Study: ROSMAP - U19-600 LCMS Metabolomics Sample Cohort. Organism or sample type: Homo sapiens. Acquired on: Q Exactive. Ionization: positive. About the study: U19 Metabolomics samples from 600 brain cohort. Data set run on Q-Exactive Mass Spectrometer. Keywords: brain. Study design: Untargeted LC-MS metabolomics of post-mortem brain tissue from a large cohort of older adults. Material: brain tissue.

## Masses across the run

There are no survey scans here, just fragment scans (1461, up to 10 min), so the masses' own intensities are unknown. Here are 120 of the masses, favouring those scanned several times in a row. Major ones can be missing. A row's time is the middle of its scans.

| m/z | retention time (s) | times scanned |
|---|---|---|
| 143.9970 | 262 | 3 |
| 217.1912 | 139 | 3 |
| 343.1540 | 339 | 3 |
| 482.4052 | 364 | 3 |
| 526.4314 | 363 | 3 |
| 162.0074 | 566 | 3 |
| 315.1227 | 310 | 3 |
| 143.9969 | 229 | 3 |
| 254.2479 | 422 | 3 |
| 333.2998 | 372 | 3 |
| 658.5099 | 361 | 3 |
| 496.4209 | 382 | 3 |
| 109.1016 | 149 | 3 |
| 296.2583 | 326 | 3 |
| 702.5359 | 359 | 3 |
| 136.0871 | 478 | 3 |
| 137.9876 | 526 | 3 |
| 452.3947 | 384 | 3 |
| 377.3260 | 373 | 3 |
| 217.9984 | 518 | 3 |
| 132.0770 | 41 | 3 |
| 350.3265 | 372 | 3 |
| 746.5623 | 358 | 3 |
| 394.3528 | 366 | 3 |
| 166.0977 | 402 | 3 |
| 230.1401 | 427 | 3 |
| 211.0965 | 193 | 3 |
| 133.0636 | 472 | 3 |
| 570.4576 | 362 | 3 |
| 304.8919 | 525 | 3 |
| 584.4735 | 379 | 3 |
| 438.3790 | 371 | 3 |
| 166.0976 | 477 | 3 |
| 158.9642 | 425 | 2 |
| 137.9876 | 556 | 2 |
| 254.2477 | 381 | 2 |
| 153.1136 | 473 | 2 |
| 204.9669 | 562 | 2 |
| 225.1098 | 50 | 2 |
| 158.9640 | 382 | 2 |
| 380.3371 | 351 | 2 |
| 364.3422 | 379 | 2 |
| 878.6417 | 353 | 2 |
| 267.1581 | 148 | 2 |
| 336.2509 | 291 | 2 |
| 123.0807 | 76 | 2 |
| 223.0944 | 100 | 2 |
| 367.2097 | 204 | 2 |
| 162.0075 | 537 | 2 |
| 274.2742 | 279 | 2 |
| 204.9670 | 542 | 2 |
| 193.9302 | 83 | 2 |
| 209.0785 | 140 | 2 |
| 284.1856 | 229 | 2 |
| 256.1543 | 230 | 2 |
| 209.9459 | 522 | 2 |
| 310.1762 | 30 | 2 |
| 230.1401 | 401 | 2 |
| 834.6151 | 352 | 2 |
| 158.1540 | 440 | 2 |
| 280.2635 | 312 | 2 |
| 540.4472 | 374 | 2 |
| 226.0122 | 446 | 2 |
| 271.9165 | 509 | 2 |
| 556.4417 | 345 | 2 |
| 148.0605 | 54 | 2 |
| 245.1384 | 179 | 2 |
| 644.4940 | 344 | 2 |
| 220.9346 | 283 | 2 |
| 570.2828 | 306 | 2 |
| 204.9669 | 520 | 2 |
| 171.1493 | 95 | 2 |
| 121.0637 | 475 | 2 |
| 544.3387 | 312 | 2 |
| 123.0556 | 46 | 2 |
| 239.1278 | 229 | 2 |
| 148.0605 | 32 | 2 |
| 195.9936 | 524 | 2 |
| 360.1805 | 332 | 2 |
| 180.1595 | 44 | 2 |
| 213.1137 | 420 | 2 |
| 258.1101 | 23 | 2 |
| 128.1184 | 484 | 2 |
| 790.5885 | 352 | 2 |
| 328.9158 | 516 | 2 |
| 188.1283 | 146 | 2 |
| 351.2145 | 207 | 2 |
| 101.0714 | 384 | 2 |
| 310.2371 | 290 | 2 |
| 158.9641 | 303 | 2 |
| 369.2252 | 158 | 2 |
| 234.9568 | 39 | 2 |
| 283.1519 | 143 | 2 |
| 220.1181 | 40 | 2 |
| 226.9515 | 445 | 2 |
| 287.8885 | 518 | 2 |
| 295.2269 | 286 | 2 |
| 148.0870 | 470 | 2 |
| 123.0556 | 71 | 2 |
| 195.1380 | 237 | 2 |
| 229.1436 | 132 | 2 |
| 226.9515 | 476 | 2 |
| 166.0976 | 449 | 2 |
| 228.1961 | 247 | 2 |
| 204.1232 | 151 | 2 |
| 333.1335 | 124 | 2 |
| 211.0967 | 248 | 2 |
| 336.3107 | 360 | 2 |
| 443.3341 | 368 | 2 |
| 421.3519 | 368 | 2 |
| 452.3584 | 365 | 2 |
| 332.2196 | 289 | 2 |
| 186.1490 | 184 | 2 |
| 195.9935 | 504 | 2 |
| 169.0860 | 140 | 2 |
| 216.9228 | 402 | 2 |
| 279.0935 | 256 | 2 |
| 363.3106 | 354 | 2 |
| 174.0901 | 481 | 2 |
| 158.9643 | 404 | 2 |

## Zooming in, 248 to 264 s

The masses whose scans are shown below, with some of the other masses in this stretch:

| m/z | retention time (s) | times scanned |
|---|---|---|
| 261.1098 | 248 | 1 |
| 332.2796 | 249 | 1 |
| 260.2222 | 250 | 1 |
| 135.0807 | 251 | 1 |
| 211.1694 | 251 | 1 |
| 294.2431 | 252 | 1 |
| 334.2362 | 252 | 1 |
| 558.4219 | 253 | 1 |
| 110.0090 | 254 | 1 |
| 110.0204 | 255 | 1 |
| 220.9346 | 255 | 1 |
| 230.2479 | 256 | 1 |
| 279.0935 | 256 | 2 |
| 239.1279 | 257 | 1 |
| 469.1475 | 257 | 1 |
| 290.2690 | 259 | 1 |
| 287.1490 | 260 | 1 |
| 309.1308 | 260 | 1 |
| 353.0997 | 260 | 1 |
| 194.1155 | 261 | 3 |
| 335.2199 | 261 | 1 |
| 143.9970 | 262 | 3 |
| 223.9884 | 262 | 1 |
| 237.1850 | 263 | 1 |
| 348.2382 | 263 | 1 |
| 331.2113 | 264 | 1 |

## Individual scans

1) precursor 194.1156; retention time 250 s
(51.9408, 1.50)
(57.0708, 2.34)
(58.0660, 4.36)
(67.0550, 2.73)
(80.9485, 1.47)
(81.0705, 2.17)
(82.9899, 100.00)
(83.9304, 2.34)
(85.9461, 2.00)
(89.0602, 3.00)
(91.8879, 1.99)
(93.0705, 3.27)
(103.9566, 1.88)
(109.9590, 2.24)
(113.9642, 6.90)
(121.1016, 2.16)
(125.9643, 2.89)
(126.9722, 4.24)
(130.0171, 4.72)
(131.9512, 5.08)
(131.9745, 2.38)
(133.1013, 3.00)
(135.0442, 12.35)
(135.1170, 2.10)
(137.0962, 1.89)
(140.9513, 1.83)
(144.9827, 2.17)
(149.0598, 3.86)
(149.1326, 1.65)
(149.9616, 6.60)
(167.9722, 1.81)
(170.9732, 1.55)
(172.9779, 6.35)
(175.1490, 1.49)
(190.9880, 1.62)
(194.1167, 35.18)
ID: Reads as inorganic or metal-containing ion. This scan alone may not settle the call. (p = 0.78)

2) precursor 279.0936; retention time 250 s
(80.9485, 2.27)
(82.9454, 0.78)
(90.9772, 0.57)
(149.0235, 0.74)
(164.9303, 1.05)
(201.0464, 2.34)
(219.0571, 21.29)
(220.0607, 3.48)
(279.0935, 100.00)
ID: Ion formula probably C18H16OP+.

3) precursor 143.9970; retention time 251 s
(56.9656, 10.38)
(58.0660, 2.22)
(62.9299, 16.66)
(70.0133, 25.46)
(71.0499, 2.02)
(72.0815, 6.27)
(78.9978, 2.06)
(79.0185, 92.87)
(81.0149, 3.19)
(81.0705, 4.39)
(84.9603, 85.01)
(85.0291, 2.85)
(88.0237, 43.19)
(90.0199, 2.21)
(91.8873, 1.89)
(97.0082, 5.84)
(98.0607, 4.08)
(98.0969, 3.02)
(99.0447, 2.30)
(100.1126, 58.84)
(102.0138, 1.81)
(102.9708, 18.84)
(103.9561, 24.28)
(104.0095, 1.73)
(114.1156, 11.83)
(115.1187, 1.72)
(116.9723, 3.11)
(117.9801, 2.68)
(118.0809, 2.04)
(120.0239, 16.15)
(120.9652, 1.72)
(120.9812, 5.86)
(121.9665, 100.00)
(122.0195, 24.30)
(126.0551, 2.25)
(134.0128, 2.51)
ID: Small ions: 79.0185 C5H3O+.

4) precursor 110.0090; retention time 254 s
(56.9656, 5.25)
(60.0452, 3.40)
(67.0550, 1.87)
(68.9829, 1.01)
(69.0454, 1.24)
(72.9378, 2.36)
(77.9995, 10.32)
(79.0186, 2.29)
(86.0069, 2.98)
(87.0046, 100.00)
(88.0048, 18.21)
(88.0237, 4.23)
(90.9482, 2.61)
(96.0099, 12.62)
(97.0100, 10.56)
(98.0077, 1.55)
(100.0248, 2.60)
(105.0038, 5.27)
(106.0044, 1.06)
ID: Reads as magnesium adduct ion (MgC3H4NO2+). (p = 0.94)

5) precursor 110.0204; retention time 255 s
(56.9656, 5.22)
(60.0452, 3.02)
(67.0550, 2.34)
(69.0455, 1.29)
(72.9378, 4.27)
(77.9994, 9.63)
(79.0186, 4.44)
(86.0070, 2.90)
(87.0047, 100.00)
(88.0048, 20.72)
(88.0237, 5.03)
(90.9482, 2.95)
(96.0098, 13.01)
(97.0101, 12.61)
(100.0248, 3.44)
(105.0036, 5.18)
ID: Reads as inorganic or metal-containing ion. This scan alone may not settle the call. (p = 0.89)

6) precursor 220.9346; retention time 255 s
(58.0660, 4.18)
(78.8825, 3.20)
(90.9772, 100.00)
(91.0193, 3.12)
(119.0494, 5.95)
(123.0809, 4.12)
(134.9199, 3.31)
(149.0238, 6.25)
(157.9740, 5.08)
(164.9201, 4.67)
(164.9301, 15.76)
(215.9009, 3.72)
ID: Reads as inorganic or metal-containing ion. This scan alone may not settle the call. (p = 0.78)

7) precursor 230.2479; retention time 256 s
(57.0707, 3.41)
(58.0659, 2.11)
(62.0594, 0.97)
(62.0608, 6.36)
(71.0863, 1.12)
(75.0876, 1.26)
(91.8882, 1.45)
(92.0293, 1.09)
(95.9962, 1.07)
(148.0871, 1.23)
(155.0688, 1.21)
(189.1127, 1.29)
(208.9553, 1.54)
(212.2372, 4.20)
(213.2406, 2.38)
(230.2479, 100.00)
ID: C14H32NO+; most likely C14H31NO as [M+H]+. No structure assigned. (p = 0.86).
Candidates for C14H31NO [M+H]+, with the chance of each: 1-(undecylamino)propan-2-ol, CCCCCCCCCCCNCC(C)O 10%; none of these 90%
Peaks: 230.2479 C14H32NO+ precursor; 212.2372 C14H30N+; 71.0863 C5H11+; 62.0608 C2H8NO+; 62.0594 C2H8NO+; 58.0659 C3H8N+; 57.0707 C4H9+

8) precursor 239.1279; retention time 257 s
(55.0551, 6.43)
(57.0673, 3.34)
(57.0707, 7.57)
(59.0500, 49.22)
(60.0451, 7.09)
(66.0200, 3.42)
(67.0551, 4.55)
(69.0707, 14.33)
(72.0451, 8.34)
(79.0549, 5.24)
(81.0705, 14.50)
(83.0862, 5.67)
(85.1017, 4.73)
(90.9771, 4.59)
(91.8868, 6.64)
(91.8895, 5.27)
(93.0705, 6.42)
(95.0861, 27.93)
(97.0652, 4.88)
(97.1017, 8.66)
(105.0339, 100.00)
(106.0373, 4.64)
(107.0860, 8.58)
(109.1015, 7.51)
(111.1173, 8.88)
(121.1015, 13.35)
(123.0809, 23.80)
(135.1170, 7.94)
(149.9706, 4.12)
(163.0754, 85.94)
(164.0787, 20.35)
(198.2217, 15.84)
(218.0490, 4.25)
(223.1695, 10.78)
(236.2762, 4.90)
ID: C13H19O4+; most likely C13H18O4 as [M+H]+. No structure assigned. This scan alone may not settle the call. (p = 0.90).
Peaks: 163.0754 C10H11O2+; 135.1170 C10H15+; 123.0809 C8H11O+; 121.1015 C9H13+; 111.1173 C8H15+; 109.1015 C8H13+; 107.0860 C8H11+; 105.0339 C7H5O+; 97.1017 C7H13+; 97.0652 C6H9O+; 95.0861 C7H11+; 93.0705 C7H9+; 85.1017 C6H13+; 83.0862 C6H11+; 81.0705 C6H9+; 79.0549 C6H7+; 69.0707 C5H9+; 67.0551 C5H7+; 59.0500 C3H7O+; 57.0707 C4H9+; 55.0551 C4H7+

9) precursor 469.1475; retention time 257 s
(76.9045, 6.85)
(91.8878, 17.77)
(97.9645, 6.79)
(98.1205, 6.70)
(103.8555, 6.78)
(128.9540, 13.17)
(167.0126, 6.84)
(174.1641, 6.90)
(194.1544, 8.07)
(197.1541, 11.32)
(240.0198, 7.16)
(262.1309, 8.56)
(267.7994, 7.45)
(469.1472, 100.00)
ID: Composition C23H26NaO9+; not identified further. Another ion of the same compound would help confirm this.

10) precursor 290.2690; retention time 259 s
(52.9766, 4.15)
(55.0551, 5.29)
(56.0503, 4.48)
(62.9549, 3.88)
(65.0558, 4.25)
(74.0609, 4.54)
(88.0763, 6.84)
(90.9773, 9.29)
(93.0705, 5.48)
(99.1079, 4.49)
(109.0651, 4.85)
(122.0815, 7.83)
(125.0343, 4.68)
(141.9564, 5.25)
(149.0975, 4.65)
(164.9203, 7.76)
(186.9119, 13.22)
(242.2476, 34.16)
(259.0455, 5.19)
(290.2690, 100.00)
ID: Ion formula probably C16H36NO3+.

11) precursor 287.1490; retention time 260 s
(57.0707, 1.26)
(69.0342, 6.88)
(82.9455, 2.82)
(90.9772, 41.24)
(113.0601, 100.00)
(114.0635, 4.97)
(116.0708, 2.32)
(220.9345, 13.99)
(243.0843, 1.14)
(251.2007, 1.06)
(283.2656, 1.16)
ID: [M+H]+ of C14H22O6, probably C=C(C)C(=O)OCCOCCOCCOC(=O)C(=C)C. (p = 0.72).
Candidates for C14H22O6 [M+H]+, with the chance of each: C=C(C)C(=O)OCCOCCOCCOC(=O)C(=C)C 72%; none of these 28%
Peaks: 113.0601 C6H9O2+ (*CCOC(=O)C(=C)C); 69.0342 C4H5O+ (*C(=O)C(=C)C)

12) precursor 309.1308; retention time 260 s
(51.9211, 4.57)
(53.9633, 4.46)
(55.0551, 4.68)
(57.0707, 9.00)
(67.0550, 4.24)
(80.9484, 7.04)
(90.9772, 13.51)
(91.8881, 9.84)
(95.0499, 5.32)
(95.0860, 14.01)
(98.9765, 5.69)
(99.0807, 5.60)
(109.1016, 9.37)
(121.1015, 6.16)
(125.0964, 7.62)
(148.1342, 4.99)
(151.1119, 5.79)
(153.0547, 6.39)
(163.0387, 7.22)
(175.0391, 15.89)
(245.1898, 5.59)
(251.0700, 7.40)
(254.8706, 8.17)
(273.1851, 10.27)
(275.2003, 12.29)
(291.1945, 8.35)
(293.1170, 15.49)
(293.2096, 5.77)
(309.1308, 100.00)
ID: Appears at about the same time as scan 11, and the two masses fit one molecule, C14H22O6, as [M+H]+ there and [M+Na]+ here. That would make the ion C14H22NaO6+.

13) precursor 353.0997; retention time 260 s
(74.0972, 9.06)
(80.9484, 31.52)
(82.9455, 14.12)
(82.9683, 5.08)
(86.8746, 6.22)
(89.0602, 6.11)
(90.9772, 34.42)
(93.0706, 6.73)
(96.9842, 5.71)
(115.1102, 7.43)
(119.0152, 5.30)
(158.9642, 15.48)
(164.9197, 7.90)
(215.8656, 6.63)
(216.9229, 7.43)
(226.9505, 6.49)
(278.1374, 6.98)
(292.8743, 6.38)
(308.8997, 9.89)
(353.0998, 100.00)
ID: Ion formula probably C18H18NaO6+. Another ion of the same compound would help confirm this.

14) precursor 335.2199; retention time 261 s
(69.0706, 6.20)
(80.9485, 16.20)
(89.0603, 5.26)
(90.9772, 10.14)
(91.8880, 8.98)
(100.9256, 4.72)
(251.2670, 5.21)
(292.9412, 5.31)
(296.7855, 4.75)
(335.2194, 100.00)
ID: Ion formula probably C18H32NaO4+. Another ion of the same compound would help confirm this.

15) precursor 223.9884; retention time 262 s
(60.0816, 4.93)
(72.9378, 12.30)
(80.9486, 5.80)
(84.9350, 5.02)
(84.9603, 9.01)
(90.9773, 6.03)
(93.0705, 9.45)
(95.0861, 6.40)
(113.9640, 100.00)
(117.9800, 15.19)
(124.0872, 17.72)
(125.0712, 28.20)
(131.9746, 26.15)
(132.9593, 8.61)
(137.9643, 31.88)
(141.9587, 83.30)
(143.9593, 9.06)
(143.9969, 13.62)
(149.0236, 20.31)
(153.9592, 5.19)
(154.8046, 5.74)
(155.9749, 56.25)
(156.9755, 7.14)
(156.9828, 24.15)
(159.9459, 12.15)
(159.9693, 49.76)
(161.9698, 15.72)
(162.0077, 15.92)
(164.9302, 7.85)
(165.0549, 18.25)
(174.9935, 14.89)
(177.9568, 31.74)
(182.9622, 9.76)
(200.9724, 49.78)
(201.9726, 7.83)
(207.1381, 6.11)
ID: Reads as inorganic or metal-containing ion. (p = 0.80)

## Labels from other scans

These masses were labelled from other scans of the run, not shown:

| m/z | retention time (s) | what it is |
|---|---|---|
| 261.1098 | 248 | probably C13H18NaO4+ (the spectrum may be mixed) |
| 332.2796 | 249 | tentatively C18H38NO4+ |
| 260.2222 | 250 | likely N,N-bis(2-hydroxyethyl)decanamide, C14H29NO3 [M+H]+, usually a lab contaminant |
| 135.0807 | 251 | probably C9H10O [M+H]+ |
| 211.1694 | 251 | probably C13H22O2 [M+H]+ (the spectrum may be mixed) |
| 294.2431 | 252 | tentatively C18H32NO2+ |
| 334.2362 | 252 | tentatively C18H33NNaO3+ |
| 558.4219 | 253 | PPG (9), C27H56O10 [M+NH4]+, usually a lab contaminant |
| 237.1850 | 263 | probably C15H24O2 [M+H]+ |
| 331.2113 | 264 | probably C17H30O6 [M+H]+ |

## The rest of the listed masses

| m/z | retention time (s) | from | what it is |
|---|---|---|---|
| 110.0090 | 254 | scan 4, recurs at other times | probably a magnesium adduct ion (perhaps background, or a peak's tail) |
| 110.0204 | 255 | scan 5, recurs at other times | probably an inorganic or metal-containing ion (perhaps background, or a peak's tail) |
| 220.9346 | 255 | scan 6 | probably an inorganic or metal-containing ion |
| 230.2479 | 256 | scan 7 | probably C14H31NO [M+H]+ |
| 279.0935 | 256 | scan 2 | tentatively C18H16OP+ |
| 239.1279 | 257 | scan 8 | probably C13H18O4 [M+H]+ |
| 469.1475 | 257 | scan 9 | probably C23H26NaO9+ |
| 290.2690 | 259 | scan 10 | tentatively C16H36NO3+ |
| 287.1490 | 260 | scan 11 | likely C=C(C)C(=O)OCCOCCOCCOC(=O)C(=C)C, C14H22O6 [M+H]+, usually a lab contaminant |
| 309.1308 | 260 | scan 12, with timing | probably [M+Na]+ of the molecule that gives 287.1490 (likely C=C(C)C(=O)OCCOCCOCCOC(=O)C(=C)C), usually a lab contaminant |
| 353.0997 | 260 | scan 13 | tentatively C18H18NaO6+ |
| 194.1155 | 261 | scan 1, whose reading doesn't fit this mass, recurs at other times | no label (perhaps background, or a peak's tail) |
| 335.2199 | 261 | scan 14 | tentatively C18H32NaO4+ |
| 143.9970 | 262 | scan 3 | no label |
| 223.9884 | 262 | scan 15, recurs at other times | probably an inorganic or metal-containing ion (perhaps background, or a peak's tail) |
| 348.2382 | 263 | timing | probably [M+NH4]+ of the molecule that gives 331.2113 (C17H30O6) |

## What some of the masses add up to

- At 260 s, 2 masses probably come from one molecule, likely C=C(C)C(=O)OCCOCCOCCOC(=O)C(=C)C (C14H22O6), usually a lab contaminant: 287.1490 [M+H]+ and 309.1308 [M+Na]+.
- At 264 s, 2 masses probably come from one molecule, C17H30O6: 331.2113 [M+H]+ and 348.2382 [M+NH4]+.